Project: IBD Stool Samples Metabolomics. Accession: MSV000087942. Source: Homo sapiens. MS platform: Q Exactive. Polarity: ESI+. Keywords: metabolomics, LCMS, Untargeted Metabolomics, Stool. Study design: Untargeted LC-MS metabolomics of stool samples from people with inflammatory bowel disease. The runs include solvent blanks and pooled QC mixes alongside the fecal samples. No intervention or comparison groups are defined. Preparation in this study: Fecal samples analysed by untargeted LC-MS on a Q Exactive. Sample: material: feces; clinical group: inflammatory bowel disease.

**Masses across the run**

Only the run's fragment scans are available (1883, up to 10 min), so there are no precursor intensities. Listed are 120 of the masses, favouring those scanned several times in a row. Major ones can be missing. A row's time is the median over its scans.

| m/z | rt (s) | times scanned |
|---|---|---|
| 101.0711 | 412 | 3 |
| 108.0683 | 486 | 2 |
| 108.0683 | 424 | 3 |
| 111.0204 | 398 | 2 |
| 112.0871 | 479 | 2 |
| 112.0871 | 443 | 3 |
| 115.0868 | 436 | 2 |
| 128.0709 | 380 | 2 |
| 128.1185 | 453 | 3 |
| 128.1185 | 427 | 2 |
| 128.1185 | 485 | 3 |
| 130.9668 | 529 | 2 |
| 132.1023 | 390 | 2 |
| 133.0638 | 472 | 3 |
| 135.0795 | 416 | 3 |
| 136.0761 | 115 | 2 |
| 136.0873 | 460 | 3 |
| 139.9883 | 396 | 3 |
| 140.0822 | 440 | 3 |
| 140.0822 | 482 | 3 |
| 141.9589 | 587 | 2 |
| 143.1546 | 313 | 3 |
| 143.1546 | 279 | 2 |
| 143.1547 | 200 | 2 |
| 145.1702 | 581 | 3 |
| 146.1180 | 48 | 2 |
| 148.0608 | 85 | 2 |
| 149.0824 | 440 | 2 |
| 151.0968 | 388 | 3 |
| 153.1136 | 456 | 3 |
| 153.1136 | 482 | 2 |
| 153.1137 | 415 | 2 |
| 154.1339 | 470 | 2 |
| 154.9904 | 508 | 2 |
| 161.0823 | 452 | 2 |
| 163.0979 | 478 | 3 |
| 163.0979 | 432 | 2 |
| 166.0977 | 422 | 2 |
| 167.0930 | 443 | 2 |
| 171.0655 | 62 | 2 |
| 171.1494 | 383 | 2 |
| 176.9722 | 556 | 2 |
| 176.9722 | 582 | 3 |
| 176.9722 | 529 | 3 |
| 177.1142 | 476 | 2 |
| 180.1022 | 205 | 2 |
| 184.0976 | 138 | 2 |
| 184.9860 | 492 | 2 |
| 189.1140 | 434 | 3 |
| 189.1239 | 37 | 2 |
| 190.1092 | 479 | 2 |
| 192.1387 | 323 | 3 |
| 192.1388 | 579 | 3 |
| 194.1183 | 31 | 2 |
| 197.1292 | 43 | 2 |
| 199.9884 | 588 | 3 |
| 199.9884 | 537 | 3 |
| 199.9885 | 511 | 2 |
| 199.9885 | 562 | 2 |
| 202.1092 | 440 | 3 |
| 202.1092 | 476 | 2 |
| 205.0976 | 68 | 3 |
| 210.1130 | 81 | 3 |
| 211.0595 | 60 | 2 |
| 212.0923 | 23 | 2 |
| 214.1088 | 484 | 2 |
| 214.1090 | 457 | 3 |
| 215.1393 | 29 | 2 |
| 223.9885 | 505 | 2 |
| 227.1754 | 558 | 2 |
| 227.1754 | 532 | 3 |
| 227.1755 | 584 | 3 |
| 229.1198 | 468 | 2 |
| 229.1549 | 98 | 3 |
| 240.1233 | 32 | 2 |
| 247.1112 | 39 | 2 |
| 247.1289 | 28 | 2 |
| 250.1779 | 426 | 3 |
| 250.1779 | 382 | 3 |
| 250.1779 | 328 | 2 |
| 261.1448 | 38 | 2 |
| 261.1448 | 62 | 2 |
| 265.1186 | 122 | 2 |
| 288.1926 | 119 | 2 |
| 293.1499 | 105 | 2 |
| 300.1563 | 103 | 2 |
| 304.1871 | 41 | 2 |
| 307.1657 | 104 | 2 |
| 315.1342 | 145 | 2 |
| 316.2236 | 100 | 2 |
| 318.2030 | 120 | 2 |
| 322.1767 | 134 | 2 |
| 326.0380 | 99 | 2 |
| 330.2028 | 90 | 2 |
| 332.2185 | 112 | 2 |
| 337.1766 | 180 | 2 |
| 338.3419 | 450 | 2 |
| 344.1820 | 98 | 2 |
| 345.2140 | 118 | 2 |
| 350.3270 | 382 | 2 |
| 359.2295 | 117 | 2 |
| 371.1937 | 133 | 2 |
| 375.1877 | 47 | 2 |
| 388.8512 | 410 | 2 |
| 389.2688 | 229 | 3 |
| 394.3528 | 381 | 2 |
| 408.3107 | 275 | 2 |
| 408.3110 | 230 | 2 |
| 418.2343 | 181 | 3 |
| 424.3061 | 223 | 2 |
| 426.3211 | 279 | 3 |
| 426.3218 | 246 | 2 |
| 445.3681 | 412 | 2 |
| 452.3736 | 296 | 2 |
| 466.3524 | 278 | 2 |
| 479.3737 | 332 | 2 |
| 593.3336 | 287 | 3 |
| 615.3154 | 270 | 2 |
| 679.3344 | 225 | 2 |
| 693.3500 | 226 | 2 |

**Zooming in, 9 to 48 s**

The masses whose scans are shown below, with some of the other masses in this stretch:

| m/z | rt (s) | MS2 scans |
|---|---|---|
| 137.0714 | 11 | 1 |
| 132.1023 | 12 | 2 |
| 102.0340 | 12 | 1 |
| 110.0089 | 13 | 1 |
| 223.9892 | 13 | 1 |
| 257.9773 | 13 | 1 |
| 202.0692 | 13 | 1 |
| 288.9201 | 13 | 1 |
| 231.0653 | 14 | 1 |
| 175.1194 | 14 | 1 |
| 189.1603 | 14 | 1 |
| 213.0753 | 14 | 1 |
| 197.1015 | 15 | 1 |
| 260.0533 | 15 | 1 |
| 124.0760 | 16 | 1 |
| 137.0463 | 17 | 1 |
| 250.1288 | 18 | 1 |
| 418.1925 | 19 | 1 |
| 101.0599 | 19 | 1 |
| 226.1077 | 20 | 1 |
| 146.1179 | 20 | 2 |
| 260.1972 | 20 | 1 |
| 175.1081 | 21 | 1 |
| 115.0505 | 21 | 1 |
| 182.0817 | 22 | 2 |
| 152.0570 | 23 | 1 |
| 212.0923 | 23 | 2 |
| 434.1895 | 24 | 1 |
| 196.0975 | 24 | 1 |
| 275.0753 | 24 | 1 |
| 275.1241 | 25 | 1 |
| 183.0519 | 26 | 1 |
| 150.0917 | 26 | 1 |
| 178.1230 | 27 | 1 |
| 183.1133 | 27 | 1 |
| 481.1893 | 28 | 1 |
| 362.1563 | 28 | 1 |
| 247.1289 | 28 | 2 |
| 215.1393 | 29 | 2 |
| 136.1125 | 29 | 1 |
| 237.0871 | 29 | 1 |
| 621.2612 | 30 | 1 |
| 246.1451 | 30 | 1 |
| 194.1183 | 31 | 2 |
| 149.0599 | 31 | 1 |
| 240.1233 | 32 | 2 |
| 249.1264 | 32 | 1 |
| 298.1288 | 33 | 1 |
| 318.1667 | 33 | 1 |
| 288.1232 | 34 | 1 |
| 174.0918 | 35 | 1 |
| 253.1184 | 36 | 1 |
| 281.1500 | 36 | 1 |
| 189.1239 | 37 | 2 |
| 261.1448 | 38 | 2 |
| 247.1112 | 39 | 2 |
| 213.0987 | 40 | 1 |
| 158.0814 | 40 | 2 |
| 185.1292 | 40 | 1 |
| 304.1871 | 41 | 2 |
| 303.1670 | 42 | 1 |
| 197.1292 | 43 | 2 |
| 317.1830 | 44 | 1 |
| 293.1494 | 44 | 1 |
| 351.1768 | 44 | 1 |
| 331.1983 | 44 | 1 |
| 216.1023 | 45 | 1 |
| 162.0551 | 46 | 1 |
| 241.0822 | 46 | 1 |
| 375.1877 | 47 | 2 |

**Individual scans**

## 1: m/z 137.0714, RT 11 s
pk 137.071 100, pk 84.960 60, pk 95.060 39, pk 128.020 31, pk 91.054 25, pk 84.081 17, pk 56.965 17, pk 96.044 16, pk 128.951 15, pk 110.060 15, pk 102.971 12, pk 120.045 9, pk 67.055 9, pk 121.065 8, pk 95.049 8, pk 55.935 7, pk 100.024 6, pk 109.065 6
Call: Tentative composition C7H9N2O+.

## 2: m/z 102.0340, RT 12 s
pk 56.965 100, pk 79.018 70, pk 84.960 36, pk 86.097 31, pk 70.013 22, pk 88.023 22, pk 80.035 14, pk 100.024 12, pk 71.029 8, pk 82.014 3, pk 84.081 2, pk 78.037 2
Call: Formula: undetermined. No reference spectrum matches.

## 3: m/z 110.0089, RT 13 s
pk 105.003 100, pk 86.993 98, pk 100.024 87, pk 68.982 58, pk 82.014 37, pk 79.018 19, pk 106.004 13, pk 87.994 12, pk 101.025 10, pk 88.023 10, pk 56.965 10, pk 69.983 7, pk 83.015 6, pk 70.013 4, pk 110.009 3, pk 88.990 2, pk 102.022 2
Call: Reads as magnesium adduct ion (MgC3H4NO2+). Confidence 0.96.

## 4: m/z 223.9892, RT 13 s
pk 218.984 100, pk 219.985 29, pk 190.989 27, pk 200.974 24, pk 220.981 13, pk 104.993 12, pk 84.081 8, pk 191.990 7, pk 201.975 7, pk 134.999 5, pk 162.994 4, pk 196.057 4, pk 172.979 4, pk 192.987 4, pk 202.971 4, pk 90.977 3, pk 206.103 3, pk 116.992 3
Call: Reads as metal adduct ion. Confidence 0.58.

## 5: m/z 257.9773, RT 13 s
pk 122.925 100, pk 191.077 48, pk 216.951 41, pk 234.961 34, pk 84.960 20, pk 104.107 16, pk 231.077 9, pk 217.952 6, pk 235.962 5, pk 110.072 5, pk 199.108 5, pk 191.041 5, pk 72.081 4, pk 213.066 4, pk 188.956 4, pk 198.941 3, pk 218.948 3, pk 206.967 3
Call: Reads as inorganic or metal-containing ion. A better scan would help confirm this. Confidence 0.78.

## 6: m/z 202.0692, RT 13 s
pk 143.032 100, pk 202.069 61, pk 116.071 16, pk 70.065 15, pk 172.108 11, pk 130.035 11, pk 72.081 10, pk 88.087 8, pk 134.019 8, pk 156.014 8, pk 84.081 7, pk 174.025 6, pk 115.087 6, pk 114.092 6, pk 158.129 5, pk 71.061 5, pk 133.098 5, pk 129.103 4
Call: C6H13NNaO5+; most likely C6H13NO5 as [M+Na]+. No structure assigned. Confidence 0.70.
Possible structures for C6H13NO5 [M+Na]+ (probability): Glucosamine, NC1C(O)OC(CO)C(O)C1O 0.11 | 2-amino-3,4,5,6-tetrahydroxyhexanal, NC(C=O)C(O)C(O)C(O)CO 0.07 | none of these 0.82
Peak formulas, by exact mass: 202.069 C6H13NNaO5+ (precursor) | 143.032 C4H8NaO4+ | 116.071 C5H10NO2+ | 84.081 C5H10N+ | 72.081 C4H10N+ | 70.065 C4H8N+

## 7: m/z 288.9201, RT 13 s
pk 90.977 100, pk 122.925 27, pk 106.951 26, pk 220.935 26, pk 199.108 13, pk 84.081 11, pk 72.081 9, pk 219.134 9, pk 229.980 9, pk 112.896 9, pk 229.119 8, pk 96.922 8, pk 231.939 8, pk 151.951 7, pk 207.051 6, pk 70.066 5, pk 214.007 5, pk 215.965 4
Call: Reads as inorganic or metal-containing ion. A better scan would help confirm this. Confidence 0.73.

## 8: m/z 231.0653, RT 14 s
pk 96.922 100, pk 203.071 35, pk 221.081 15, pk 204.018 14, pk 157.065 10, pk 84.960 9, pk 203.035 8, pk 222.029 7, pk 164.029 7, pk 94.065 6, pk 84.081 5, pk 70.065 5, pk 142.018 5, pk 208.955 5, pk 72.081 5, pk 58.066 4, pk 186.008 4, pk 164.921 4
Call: Tentative composition C13H11O4+. This spectrum alone may not be enough to confirm it. Much of the strong signal is not assigned to this ion.

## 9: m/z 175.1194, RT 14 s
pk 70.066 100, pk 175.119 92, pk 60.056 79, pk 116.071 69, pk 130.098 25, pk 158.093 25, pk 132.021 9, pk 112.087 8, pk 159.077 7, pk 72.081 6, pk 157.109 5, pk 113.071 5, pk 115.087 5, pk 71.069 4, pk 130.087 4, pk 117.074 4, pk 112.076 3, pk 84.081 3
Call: [M+H]+, C6H14N4O2, N=C(N)NCCCC(N)C(=O)O, Arginine [level 2].
Peak formulas, by exact mass: 175.119 C6H15N4O2+ (precursor) | 158.093 C6H12N3O2+ | 157.109 C6H13N4O+ | 130.098 C5H12N3O+ | 116.071 C5H10NO2+ from *CCCC(N)C(=O)O | 115.087 C5H11N2O+ | 113.071 C5H9N2O+ | 112.087 C5H10N3+ | 72.081 C4H10N+ | 70.066 C4H8N+

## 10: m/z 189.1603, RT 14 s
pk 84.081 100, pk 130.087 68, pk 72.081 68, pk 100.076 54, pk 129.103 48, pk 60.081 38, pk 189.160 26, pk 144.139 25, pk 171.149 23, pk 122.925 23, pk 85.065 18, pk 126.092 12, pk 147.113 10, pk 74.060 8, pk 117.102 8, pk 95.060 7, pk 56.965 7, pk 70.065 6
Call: Composition C9H21N2O2+; not identified further. Confidence 1.00.
Peak formulas, by exact mass: 189.160 C9H21N2O2+ (precursor) | 171.149 C9H19N2O+ | 147.113 C6H15N2O2+ | 144.139 C8H18NO+ | 130.087 C6H12NO2+ | 129.103 C6H13N2O+ | 126.092 C7H12NO+ | 117.102 C5H13N2O+ | 100.076 C5H10NO+ | 95.060 C5H7N2+ | 85.065 C5H9O+ | 84.081 C5H10N+ | 74.060 C3H8NO+ | 72.081 C4H10N+ | 70.065 C4H8N+ | 60.081 C3H10N+

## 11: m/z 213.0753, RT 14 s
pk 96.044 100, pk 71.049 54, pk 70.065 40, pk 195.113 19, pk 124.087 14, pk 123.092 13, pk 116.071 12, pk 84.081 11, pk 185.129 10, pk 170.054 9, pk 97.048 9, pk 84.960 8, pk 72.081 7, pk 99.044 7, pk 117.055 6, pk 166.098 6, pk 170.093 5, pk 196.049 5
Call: Appears at about the same time as scan 9, and the two masses fit one molecule, C6H14N4O2, as [M+H]+ there and [M+K]+ here. Tentatively Arginine, NC(N)=NCCCC(N)C(=O)O (C6H14N4O2, [M+K]+). This ion alone may not settle the call. Confidence 0.50.
Peak formulas, by exact mass: 196.049 C6H11KN3O2+ | 124.087 C6H10N3+ | 116.071 C5H10NO2+ | 96.044 C5H6NO+ | 84.081 C5H10N+ | 72.081 C4H10N+ | 71.049 C4H7O+ | 70.065 C4H8N+

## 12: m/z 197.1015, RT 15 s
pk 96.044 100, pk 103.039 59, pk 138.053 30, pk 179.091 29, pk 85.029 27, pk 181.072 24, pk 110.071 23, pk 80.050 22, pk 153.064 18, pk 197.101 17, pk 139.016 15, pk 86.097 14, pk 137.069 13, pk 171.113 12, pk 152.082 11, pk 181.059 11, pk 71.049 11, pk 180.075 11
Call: Elutes with scan 9, and together they fit one molecule, C6H14N4O2, as [M+H]+ there and [M+Na]+ here. So this ion is probably C6H14N4NaO2+.
Possible structures for C6H14N4O2 [M+Na]+ (probability): Arginine, NC(N)=NCCCC(N)C(=O)O 0.23 | none of these 0.77
Peak formulas, by exact mass: 197.101 C6H14N4NaO2+ (precursor) | 180.075 C6H11N3NaO2+ | 179.091 C6H12N4NaO+ | 153.064 C5H10N2NaO2+ | 138.053 C5H9NNaO2+ | 137.069 C5H10N2NaO+ | 110.071 C5H8N3+ | 96.044 C5H6NO+ | 86.097 C5H12N+ | 85.029 C4H5O2+ | 80.050 C5H6N+ | 71.049 C4H7O+

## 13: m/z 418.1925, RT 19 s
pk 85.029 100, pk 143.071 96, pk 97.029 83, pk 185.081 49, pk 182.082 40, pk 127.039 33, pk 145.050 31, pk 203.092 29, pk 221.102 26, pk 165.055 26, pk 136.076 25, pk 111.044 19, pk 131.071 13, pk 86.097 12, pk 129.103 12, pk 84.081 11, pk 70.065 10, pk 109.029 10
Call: Composition C15H32NO12+; not identified further. Confidence 0.99.
Peak formulas, by exact mass: 221.102 C9H17O6+ | 203.092 C9H15O5+ | 185.081 C9H13O4+ | 182.082 C9H12NO3+ | 165.055 C9H9O3+ | 145.050 C6H9O4+ | 143.071 C7H11O3+ | 131.071 C6H11O3+ | 127.039 C6H7O3+ | 111.044 C6H7O2+ | 109.029 C6H5O2+ | 97.029 C5H5O2+ | 85.029 C4H5O2+

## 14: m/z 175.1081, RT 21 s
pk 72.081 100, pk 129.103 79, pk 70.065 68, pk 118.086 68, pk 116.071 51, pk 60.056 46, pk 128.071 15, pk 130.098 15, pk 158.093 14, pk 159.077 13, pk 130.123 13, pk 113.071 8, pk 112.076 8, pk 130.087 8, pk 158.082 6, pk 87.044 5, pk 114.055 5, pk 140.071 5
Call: C7H15N2O3+; most likely C7H14N2O3 as [M+H]+. No structure assigned. Confidence 0.97. Likely class: Carboxylic acids and derivatives.
Possible structures for C7H14N2O3 [M+H]+ (probability): Gly-Val, CC(C)C(NC(=O)CN)C(=O)O 0.49 | none of these 0.51
Peak formulas, by exact mass: 159.077 C6H11N2O3+ | 158.082 C7H12NO3+ | 140.071 C7H10NO2+ | 130.087 C6H12NO2+ | 129.103 C6H13N2O+ | 128.071 C6H10NO2+ | 118.086 C5H12NO2+ | 116.071 C5H10NO2+ | 114.055 C5H8NO2+ | 113.071 C5H9N2O+ | 112.076 C6H10NO+ | 87.044 C4H7O2+ | 72.081 C4H10N+ | 70.065 C4H8N+

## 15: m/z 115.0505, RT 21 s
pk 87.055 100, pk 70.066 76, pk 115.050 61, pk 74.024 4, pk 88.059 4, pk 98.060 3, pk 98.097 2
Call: C4H7N2O2+; most likely C4H6N2O2 as [M+H]+. No structure assigned. Confidence 0.92.
Possible structures for C4H6N2O2 [M+H]+ (probability): Dioxy-creatinine, CN1CC(O)=NC1=O 0.21 | 3-amino-1H-pyrrole-2,5-diol, Nc1cc(O)[nH]c1O 0.08 | 4-methyl-4H-imidazole-2,5-diol, CC1NC(=O)NC1=O 0.04 | 2,5-Diketopiperazine, OC1=NCC(O)=NC1 0.03 | 2-amino-5-methyl-1,3-oxazol-4-ol, Cc1oc(N)nc1O 0.03 | none of these 0.61
Peak formulas, by exact mass: 115.050 C4H7N2O2+ (precursor) | 87.055 C3H7N2O+

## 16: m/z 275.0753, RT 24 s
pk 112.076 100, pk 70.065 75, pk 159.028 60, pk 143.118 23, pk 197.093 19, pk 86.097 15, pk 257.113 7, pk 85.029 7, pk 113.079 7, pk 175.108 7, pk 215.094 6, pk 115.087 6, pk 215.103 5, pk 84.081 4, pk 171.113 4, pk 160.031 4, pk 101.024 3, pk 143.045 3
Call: C10H12N4NaO4+; most likely C10H12N4O4 as [M+Na]+. No structure assigned. Confidence 0.91.
Possible structures for C10H12N4O4 [M+Na]+ (probability): Deoxyinosine, O=c1[nH]cnc2c1ncn2C1CC(O)C(CO)O1 0.27 | none of these 0.73
Peak formulas, by exact mass: 159.028 C5H4N4NaO+ | 112.076 C6H10NO+ | 85.029 C4H5O2+ | 84.081 C5H10N+ | 70.065 C4H8N+

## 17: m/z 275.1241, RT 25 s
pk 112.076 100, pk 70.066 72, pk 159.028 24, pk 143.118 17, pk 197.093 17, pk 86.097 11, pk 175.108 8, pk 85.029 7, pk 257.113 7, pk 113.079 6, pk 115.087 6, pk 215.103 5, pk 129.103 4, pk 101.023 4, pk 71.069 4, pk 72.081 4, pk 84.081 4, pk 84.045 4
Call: C11H19N2O6+; most likely C11H18N2O6 as [M+H]+. No structure assigned. Confidence 0.95.
Possible structures for C11H18N2O6 [M+H]+ (probability): CC(=O)NCCCC(NC(=O)CCC(=O)O)C(=O)O (in silico) 0.11 | CC(=O)NC(CCCNC(=O)CCC(=O)O)C(=O)O (in silico) 0.06 | none of these 0.83
Peak formulas, by exact mass: 257.113 C11H17N2O5+ | 215.103 C9H15N2O4+ | 197.093 C9H13N2O3+ | 175.108 C7H15N2O3+ | 143.118 C7H15N2O+ | 129.103 C6H13N2O+ | 115.087 C5H11N2O+ | 112.076 C6H10NO+ | 86.097 C5H12N+ | 85.029 C4H5O2+ | 70.066 C4H8N+

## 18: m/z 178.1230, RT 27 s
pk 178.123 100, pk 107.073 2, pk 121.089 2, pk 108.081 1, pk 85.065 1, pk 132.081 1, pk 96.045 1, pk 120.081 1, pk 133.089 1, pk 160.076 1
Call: Composition C11H16NO+; not identified further. Confidence 0.98.
Peak formulas, by exact mass: 178.123 C11H16NO+ (precursor) | 133.089 C9H11N+• | 132.081 C9H10N+ | 121.089 C8H11N+• | 120.081 C8H10N+ | 108.081 C7H10N+ | 107.073 C7H9N+• | 96.045 C5H6NO+ | 85.065 C5H9O+

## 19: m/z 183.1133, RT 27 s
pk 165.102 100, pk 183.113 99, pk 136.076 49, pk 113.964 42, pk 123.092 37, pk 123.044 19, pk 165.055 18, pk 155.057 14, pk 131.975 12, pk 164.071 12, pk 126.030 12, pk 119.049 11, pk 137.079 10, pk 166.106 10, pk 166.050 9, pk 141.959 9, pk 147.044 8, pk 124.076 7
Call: Tentative composition C9H15N2O2+. This ion alone may not settle the call. Confidence 0.51.
Peak formulas, by exact mass: 183.113 C9H15N2O2+ (precursor) | 165.102 C9H13N2O+ | 136.076 C8H10NO+ | 124.076 C7H10NO+ | 123.092 C7H11N2+ | 123.044 C7H7O2+ | 119.049 C8H7O+

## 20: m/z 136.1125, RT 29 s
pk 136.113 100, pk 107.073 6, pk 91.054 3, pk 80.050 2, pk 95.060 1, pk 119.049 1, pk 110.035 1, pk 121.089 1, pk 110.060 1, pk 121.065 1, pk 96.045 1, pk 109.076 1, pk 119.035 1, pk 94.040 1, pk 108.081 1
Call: Composition C9H14N+; not identified further. Confidence 1.00.
Peak formulas, by exact mass: 136.113 C9H14N+ (precursor) | 121.089 C8H11N+• | 108.081 C7H10N+ | 107.073 C7H9N+• | 91.054 C7H7+ | 80.050 C5H6N+

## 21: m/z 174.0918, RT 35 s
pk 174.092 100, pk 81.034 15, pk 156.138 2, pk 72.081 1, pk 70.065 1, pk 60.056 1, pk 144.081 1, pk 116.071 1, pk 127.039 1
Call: Composition C11H12NO+; not identified further. Confidence 0.93.
Peak formulas, by exact mass: 174.092 C11H12NO+ (precursor) | 144.081 C10H10N+ | 81.034 C5H5O+ | 70.065 C4H8N+

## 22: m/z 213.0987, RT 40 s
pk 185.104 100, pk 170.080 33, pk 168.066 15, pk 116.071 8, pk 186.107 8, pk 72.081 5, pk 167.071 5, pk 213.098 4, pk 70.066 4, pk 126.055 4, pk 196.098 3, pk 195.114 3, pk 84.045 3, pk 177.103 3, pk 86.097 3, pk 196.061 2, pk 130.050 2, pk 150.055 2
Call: C8H13N4O3+; most likely C8H12N4O3 as [M+H]+. No structure assigned. Confidence 0.90.
Possible structures for C8H12N4O3 [M+H]+ (probability): CN(C=O)c1c(N)n(C)c(=O)n(C)c1=O 0.48 | none of these 0.52
Peak formulas, by exact mass: 213.098 C8H13N4O3+ (precursor) | 185.104 C7H13N4O2+ | 170.080 C6H10N4O2+• | 116.071 C5H10NO2+ | 72.081 C4H10N+

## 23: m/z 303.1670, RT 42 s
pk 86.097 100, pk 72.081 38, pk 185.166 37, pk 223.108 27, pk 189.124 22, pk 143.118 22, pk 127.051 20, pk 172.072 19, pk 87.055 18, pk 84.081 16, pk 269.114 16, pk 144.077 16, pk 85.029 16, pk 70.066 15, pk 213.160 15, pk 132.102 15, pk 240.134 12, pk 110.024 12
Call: C12H23N4O5+; most likely C12H22N4O5 as [M+H]+. No structure assigned. Confidence 0.96.
Peak formulas, by exact mass: 240.134 C11H18N3O3+ | 223.108 C11H15N2O3+ | 213.160 C11H21N2O2+ | 189.124 C8H17N2O3+ | 185.166 C10H21N2O+ | 172.072 C6H10N3O3+ | 144.077 C5H10N3O2+ | 143.118 C7H15N2O+ | 132.102 C6H14NO2+ | 127.051 C5H7N2O2+ | 110.024 C5H4NO2+ | 87.055 C3H7N2O+ | 86.097 C5H12N+ | 85.029 C4H5O2+ | 84.081 C5H10N+ | 72.081 C4H10N+ | 70.066 C4H8N+

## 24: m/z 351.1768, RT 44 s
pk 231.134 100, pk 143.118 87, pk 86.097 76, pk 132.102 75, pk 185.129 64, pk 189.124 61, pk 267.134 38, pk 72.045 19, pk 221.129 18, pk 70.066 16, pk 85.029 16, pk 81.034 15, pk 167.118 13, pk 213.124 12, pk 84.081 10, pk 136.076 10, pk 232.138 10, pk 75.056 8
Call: C14H27N2O8+; most likely C14H26N2O8 as [M+H]+. No structure assigned. Confidence 0.98.
Peak formulas, by exact mass: 267.134 C13H19N2O4+ | 231.134 C10H19N2O4+ | 221.129 C12H17N2O2+ | 213.124 C10H17N2O3+ | 189.124 C8H17N2O3+ | 185.129 C9H17N2O2+ | 167.118 C9H15N2O+ | 143.118 C7H15N2O+ | 136.076 C8H10NO+ | 132.102 C6H14NO2+ | 86.097 C5H12N+ | 85.029 C4H5O2+ | 84.081 C5H10N+ | 81.034 C5H5O+ | 75.056 C2H7N2O+ | 72.045 C3H6NO+ | 70.066 C4H8N+

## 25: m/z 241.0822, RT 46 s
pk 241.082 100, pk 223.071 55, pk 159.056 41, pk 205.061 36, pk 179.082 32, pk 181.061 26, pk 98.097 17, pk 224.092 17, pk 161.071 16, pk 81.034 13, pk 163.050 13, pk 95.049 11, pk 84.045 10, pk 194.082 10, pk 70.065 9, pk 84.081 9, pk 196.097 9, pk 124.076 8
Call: C10H13N2O5+; most likely C10H12N2O5 as [M+H]+. No structure assigned. Confidence 0.82.
Possible structures for C10H12N2O5 [M+H]+ (probability): O=C(O)CCc1cnc(C(O)CC(=O)O)cn1 (in silico) 0.08 | Cc1cn2c(nc1=O)OC1C(O)C(CO)OC12 0.06 | none of these 0.86
Peak formulas, by exact mass: 241.082 C10H13N2O5+ (precursor) | 223.071 C10H11N2O4+ | 205.061 C10H9N2O3+ | 181.061 C8H9N2O3+ | 179.082 C9H11N2O2+ | 163.050 C8H7N2O2+ | 161.071 C9H9N2O+ | 159.056 C9H7N2O+ | 124.076 C7H10NO+ | 95.049 C6H7O+ | 84.081 C5H10N+ | 84.045 C4H6NO+ | 81.034 C5H5O+ | 70.065 C4H8N+

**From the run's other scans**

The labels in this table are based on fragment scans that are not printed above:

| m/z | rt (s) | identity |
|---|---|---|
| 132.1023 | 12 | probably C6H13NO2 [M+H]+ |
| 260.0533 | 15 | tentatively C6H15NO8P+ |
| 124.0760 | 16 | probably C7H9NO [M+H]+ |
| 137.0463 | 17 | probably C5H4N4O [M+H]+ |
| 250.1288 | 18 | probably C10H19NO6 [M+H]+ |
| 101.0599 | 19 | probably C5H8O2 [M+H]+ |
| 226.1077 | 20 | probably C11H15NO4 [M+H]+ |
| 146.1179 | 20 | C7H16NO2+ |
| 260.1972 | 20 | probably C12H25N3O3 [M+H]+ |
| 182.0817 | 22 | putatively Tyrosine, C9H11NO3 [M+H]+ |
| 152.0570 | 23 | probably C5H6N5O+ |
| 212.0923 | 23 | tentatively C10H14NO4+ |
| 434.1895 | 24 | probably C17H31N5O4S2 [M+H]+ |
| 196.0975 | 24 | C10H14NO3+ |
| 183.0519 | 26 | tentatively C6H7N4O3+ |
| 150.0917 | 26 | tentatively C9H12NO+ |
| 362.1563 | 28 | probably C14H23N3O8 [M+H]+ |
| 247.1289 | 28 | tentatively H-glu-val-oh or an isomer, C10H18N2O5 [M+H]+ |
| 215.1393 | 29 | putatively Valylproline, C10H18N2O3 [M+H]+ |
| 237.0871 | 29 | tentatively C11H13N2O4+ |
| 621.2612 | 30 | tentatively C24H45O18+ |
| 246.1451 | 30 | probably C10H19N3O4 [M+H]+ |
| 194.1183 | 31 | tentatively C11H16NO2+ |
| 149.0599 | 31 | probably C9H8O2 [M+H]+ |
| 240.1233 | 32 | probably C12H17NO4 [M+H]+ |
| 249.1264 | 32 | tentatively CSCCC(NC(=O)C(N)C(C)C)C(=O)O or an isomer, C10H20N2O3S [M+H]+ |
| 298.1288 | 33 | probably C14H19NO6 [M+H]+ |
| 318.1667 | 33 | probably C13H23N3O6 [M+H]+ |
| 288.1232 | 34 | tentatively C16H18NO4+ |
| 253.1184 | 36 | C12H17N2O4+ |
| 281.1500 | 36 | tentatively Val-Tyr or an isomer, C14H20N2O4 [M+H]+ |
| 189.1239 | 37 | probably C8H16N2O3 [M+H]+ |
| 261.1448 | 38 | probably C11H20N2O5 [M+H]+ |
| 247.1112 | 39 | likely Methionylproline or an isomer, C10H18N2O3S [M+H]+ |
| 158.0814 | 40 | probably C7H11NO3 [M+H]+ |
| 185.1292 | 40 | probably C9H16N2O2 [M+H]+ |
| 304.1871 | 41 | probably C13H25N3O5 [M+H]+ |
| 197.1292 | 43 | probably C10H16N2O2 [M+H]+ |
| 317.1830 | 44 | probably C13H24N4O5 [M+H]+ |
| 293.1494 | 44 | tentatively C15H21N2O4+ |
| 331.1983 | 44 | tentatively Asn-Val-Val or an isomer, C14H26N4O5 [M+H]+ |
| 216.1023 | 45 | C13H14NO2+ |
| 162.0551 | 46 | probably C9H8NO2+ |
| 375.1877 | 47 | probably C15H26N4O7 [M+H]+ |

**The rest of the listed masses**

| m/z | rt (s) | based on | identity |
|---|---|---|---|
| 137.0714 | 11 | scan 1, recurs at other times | tentatively C7H9N2O+ (perhaps background, or a peak's tail) |
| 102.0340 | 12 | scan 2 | unlabelled |
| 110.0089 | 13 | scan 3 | probably a magnesium adduct ion |
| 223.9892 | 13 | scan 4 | probably a metal adduct ion |
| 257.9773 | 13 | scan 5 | probably an inorganic or metal-containing ion |
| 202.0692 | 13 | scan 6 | probably C6H13NO5 [M+Na]+ |
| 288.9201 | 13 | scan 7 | probably an inorganic or metal-containing ion |
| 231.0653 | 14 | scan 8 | tentatively C13H11O4+ (the spectrum may be mixed) |
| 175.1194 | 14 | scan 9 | putatively Arginine, C6H14N4O2 [M+H]+ |
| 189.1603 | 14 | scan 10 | C9H21N2O2+ |
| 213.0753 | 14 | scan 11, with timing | probably [M+K]+ of the molecule that gives 175.1194 (putatively Arginine) |
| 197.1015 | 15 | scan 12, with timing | probably [M+Na]+ of the molecule that gives 175.1194 (putatively Arginine) |
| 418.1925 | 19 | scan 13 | C15H32NO12+ |
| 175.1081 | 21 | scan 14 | probably C7H14N2O3 [M+H]+ |
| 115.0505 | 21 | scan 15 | probably C4H6N2O2 [M+H]+ |
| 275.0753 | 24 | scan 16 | probably C10H12N4O4 [M+Na]+ |
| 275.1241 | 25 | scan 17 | probably C11H18N2O6 [M+H]+ |
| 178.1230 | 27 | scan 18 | C11H16NO+ |
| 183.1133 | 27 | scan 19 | tentatively C9H15N2O2+ |
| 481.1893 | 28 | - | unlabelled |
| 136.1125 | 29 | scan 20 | C9H14N+ |
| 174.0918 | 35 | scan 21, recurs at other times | C11H12NO+ (perhaps background, or a peak's tail) |
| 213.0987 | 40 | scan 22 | probably C8H12N4O3 [M+H]+ |
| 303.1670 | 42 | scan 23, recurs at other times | probably C12H22N4O5 [M+H]+ (perhaps background, or a peak's tail) |
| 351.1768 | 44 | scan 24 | probably C14H26N2O8 [M+H]+ |
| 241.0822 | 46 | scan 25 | probably C10H12N2O5 [M+H]+ |

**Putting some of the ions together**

- At 14 s, 3 masses probably come from one molecule, putatively Arginine (C6H14N4O2): 175.1194 [M+H]+, 197.1015 [M+Na]+ and 213.0753 [M+K]+.